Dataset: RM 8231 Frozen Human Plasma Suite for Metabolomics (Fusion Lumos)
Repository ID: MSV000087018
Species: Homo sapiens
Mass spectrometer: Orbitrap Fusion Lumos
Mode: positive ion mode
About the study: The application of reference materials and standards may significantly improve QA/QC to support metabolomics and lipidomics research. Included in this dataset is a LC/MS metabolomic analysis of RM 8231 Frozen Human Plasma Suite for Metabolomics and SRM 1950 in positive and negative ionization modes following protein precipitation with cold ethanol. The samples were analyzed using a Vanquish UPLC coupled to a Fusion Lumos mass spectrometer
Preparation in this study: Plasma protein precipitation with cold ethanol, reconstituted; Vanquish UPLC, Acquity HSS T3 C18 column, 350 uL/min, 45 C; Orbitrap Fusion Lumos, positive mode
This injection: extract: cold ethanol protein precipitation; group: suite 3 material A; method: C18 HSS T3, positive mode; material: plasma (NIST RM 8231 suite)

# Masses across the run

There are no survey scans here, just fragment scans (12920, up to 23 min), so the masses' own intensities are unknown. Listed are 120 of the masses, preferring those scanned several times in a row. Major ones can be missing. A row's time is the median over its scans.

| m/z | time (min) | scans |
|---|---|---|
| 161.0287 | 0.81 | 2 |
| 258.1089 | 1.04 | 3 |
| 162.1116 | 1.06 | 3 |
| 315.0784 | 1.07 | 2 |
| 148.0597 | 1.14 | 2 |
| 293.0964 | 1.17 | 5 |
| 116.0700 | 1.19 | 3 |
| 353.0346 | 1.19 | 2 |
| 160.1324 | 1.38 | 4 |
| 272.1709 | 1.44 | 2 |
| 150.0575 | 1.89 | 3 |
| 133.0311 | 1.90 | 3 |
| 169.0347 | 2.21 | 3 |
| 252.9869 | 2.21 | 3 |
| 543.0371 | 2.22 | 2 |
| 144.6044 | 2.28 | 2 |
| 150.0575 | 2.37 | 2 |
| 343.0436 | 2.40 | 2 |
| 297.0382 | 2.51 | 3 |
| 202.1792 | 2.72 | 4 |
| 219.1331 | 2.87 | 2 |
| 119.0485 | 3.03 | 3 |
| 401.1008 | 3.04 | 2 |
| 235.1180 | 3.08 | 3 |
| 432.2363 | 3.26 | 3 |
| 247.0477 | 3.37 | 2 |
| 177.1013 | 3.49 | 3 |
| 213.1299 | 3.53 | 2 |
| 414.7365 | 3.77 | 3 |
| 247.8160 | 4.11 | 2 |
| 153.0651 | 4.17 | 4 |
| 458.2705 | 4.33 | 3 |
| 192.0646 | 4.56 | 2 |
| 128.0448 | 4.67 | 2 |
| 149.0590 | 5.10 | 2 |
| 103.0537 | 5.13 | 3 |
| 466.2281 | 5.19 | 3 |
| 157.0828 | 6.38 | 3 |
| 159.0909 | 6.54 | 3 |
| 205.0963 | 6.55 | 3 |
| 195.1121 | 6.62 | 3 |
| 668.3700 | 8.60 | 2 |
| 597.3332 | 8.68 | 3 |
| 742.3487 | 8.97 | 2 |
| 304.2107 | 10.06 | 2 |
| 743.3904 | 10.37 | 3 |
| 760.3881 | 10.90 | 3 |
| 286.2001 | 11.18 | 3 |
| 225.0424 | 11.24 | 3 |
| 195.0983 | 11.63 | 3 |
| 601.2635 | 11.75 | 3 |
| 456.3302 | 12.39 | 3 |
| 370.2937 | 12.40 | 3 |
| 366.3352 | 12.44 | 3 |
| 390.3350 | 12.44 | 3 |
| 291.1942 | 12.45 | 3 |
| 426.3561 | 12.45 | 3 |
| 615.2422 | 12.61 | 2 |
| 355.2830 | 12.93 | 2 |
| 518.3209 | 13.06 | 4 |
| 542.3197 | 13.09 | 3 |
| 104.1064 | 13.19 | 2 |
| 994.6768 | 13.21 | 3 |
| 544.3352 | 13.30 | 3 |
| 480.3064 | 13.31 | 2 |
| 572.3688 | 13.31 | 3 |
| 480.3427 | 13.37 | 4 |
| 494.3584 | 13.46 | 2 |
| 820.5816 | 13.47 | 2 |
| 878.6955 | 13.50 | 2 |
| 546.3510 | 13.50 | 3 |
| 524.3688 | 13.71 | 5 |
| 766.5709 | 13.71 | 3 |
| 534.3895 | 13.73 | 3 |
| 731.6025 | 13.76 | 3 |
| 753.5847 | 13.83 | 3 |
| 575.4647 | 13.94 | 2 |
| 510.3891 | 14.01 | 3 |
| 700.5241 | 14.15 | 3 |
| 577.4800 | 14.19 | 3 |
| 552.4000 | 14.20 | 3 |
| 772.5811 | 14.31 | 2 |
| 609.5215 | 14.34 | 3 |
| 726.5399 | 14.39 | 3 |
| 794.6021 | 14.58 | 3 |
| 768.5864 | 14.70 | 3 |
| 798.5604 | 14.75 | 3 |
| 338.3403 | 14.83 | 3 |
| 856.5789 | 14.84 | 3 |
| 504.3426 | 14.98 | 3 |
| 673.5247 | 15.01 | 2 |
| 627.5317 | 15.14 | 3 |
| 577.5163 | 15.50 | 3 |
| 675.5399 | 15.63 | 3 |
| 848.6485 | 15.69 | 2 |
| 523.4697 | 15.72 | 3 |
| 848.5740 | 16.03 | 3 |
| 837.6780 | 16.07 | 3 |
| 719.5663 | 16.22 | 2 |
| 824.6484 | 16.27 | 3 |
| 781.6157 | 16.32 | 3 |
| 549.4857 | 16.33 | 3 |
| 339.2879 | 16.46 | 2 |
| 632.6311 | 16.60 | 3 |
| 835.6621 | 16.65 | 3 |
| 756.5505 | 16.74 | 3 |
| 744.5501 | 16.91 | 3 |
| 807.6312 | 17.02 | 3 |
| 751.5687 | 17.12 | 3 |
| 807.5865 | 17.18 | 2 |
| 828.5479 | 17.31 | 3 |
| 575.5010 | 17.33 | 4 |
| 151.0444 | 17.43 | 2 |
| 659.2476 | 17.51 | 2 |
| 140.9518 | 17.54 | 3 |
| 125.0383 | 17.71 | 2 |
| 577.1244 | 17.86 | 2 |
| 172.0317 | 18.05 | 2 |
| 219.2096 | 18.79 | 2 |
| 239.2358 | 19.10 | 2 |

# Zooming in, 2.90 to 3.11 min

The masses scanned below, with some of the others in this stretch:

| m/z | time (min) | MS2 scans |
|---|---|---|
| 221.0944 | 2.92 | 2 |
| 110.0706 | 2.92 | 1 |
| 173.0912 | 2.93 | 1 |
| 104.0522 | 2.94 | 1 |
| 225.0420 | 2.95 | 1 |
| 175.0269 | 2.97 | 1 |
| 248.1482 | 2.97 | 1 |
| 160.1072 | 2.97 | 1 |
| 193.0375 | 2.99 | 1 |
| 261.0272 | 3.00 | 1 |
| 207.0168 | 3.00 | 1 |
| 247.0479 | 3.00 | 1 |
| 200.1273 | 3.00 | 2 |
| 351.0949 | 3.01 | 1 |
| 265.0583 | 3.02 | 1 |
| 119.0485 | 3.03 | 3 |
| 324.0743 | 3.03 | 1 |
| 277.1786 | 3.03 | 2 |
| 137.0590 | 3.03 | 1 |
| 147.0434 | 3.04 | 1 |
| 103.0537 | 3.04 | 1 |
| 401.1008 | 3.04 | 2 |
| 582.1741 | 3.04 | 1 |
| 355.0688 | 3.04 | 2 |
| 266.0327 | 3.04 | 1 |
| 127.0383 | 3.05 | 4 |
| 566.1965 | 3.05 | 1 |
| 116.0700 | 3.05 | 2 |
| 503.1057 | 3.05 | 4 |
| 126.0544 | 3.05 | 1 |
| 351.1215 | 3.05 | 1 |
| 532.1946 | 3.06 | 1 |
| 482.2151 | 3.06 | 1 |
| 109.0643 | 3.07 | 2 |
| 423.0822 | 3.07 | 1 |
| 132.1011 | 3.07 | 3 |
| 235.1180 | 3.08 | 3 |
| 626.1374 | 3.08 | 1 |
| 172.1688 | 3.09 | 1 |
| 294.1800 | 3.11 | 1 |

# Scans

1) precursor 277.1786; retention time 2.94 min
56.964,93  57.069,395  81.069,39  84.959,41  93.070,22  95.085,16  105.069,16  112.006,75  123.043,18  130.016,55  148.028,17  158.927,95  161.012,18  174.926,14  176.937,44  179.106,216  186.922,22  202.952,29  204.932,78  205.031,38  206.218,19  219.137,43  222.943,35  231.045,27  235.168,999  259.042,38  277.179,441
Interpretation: The ion is C17H25O3+. This scan alone may not settle the call. Estimated probability 0.98.
Peak assignments:
m/z 277.179 precursor
m/z 235.168 C15H23O2+ loss of C2H2O
m/z 219.137 C14H19O2+ loss of C3H6O
m/z 179.106 C11H15O2+ loss of C6H10O
m/z 57.069 C4H9+

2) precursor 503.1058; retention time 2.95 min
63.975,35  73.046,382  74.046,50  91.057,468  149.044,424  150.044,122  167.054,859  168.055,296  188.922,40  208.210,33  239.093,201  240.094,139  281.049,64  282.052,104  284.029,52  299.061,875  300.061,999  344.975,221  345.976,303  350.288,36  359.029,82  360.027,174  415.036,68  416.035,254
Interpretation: Likely siloxane background ion. Estimated probability 0.95.

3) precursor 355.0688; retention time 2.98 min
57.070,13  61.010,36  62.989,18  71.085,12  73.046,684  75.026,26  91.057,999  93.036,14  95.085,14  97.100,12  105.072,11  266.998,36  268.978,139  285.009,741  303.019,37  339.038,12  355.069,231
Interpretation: Likely siloxane background ion. Estimated probability 0.95.

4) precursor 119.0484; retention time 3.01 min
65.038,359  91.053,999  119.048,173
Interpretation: The ion is C8H7O+. Possibly formed in the source. Estimated probability 1.00.
Peak assignments:
m/z 119.048 precursor
m/z 91.053 C7H7+ loss of CO
m/z 65.038 C5H5+ loss of C3H2O

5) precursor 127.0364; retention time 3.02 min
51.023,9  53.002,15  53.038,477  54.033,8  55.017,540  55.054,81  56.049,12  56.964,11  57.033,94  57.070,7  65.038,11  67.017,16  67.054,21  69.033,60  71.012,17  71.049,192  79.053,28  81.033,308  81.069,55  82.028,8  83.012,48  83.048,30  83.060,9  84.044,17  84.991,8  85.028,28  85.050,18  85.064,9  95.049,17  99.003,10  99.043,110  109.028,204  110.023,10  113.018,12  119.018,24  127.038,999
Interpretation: The ion is C6H7O3+. Estimated probability 0.92.
Peak assignments:
m/z 127.038 precursor
m/z 109.028 C6H5O2+ loss of H2O
m/z 99.043 C5H7O2+ loss of CO
m/z 85.028 C4H5O2+ loss of C2H2O
m/z 83.048 C5H7O+ loss of CO2
m/z 83.012 C4H3O2+ loss of C2H4O
m/z 81.033 C5H5O+ loss of CH2O2
m/z 71.049 C4H7O+ loss of C2O2
m/z 69.033 C4H5O+ loss of C2H2O2
m/z 57.033 C3H5O+ loss of C3H2O2
m/z 55.054 C4H7+ loss of C2O3
m/z 55.017 C3H3O+ loss of C3H4O2
m/z 53.038 C4H5+ loss of C2H2O3

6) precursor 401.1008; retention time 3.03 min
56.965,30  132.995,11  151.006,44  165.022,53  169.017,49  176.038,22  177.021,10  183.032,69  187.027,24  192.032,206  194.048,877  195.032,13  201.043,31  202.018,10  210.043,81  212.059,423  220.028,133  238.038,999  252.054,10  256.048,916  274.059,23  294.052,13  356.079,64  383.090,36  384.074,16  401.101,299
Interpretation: Reads as iron adduct ion (FeC18H23N3O4+). Estimated probability 0.77.

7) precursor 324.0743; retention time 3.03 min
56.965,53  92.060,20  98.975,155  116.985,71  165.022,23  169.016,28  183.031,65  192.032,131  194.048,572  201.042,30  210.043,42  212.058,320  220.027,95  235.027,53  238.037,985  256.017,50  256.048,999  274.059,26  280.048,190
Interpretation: Likely metal adduct ion. Estimated probability 0.79.

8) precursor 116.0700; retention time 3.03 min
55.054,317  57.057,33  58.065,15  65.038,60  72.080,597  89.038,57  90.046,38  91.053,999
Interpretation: Ion C5H10NO2+, likely [M+H]+ of C5H9NO2; structure open. Some main peaks are unassigned, so the spectrum may be mixed.

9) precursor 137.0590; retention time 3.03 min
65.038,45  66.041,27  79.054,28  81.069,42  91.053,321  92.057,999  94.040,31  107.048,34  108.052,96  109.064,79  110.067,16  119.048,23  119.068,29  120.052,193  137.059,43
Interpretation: Ion C8H9O2+, likely [M+H]+ of C8H8O2; structure open. Some main peaks are unassigned, so the spectrum may be mixed.

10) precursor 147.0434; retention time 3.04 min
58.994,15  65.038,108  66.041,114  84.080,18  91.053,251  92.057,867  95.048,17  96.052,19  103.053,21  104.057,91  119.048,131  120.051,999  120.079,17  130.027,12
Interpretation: The ion is C9H7O2+. This scan alone may not settle the call. Some main peaks are unassigned, so the spectrum may be mixed.

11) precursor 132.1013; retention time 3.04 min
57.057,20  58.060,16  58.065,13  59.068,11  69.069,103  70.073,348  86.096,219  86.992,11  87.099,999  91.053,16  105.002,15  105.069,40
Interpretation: The ion is C6H14NO2+. Some main peaks are unassigned, so the spectrum may be mixed.

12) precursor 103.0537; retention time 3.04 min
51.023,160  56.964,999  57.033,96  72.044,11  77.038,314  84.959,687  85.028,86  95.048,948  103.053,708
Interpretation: The ion is C8H7+. Possibly formed in the source. Some main peaks are unassigned, so the spectrum may be mixed.

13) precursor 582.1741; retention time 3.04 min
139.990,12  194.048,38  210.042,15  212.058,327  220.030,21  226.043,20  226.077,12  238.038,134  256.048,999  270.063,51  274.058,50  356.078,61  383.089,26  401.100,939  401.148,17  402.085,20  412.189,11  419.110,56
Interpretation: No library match. No confident formula.

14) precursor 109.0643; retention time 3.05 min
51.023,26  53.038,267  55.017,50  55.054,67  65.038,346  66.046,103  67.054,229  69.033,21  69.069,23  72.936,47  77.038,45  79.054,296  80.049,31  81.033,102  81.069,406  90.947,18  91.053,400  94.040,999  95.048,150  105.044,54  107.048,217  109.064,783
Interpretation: The ion is C7H9O+. Estimated probability 1.00.
Peak assignments:
m/z 109.064 precursor
m/z 95.048 C6H7O+ loss of CH2
m/z 94.040 C6H6O+•
m/z 91.053 C7H7+ loss of H2O
m/z 81.069 C6H9+ loss of CO
m/z 81.033 C5H5O+ loss of C2H4
m/z 79.054 C6H7+ loss of CH2O
m/z 77.038 C6H5+ loss of CH4O
m/z 67.054 C5H7+ loss of C2H2O
m/z 65.038 C5H5+ loss of C2H4O
m/z 55.054 C4H7+ loss of C3H2O
m/z 55.017 C3H3O+ loss of C4H6
m/z 53.038 C4H5+ loss of C3H4O

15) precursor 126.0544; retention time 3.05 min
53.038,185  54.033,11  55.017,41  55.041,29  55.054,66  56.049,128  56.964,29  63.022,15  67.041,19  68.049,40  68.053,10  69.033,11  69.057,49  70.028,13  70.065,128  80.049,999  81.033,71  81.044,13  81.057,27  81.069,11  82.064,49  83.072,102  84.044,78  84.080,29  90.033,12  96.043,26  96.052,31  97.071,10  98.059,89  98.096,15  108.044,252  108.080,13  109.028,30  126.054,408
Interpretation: The ion is C6H8NO2+. Possibly formed in the source. Estimated probability 1.00.
Peak assignments:
m/z 126.054 precursor
m/z 108.044 C6H6NO+ loss of H2O
m/z 98.059 C5H8NO+ loss of CO
m/z 84.044 C4H6NO+ loss of C2H2O
m/z 82.064 C5H8N+ loss of CO2
m/z 81.033 C5H5O+ loss of CH3NO
m/z 80.049 C5H6N+ loss of CH2O2
m/z 70.065 C4H8N+ loss of C2O2
m/z 68.049 C4H6N+ loss of C2H2O2
m/z 56.049 C3H6N+ loss of C3H2O2
m/z 55.054 C4H7+ loss of C2HNO2
m/z 55.017 C3H3O+ loss of C3H5NO
m/z 53.038 C4H5+ loss of C2H3NO2

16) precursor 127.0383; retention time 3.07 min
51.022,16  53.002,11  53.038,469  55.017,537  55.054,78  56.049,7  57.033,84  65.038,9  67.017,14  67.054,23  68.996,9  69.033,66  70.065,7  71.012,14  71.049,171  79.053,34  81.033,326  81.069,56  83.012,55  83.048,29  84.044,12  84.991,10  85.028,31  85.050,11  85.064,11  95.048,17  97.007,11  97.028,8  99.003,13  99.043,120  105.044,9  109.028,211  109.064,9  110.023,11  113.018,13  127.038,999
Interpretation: The ion is C6H7O3+. Estimated probability 0.99.
Peak assignments:
m/z 127.038 precursor
m/z 109.028 C6H5O2+ loss of H2O
m/z 99.043 C5H7O2+ loss of CO
m/z 85.028 C4H5O2+ loss of C2H2O
m/z 83.048 C5H7O+ loss of CO2
m/z 83.012 C4H3O2+ loss of C2H4O
m/z 81.033 C5H5O+ loss of CH2O2
m/z 71.049 C4H7O+ loss of C2O2
m/z 69.033 C4H5O+ loss of C2H2O2
m/z 57.033 C3H5O+ loss of C3H2O2
m/z 55.054 C4H7+ loss of C2O3
m/z 55.017 C3H3O+ loss of C3H4O2
m/z 53.038 C4H5+ loss of C2H2O3

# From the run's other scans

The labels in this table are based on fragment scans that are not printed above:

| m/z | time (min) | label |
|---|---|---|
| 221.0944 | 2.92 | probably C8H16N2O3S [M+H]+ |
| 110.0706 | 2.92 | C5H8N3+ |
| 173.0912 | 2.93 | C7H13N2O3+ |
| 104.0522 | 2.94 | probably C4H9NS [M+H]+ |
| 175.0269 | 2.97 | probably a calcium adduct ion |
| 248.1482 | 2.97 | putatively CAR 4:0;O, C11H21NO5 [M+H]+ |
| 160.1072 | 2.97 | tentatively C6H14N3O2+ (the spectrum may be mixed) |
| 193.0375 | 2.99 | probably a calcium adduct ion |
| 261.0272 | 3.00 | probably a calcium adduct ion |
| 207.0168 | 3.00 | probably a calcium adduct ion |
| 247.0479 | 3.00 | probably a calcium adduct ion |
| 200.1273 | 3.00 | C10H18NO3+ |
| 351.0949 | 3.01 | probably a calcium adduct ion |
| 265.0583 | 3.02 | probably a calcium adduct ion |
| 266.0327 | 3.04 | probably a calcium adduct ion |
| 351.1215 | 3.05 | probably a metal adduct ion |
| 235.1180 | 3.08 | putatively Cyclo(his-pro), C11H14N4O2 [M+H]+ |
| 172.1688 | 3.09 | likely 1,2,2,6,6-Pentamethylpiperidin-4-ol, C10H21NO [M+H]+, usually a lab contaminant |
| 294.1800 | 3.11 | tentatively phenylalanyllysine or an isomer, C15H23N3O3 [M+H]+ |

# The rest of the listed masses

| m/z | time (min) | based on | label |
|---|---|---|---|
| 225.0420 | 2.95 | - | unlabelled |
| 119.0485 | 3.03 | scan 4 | C8H7O+ |
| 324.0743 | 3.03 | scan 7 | probably a metal adduct ion |
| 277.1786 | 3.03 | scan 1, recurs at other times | probably C17H25O3+ (perhaps background, or a peak's tail) |
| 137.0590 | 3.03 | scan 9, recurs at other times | probably C8H8O2 [M+H]+ (the spectrum may be mixed) (perhaps background, or a peak's tail) |
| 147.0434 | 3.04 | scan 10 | probably C9H7O2+ (the spectrum may be mixed) |
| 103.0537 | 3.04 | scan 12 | probably C8H7+ (the spectrum may be mixed) |
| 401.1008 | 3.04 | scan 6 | probably an iron adduct ion |
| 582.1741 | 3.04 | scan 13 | unlabelled |
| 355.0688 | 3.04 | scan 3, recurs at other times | probably a siloxane background ion (perhaps background, or a peak's tail) |
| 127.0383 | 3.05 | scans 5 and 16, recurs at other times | C6H7O3+ (perhaps background, or a peak's tail) |
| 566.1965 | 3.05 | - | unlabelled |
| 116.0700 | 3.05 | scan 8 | probably C5H9NO2 [M+H]+ (the spectrum may be mixed) |
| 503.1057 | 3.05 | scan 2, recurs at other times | probably a siloxane background ion (perhaps background, or a peak's tail) |
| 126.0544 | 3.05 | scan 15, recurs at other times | C6H8NO2+ (perhaps background, or a peak's tail) |
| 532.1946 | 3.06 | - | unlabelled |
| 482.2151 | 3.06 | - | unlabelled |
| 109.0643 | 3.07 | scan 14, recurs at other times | C7H9O+ (perhaps background, or a peak's tail) |
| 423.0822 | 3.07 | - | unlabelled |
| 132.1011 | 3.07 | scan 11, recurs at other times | probably C6H14NO2+ (the spectrum may be mixed) (perhaps background, or a peak's tail) |
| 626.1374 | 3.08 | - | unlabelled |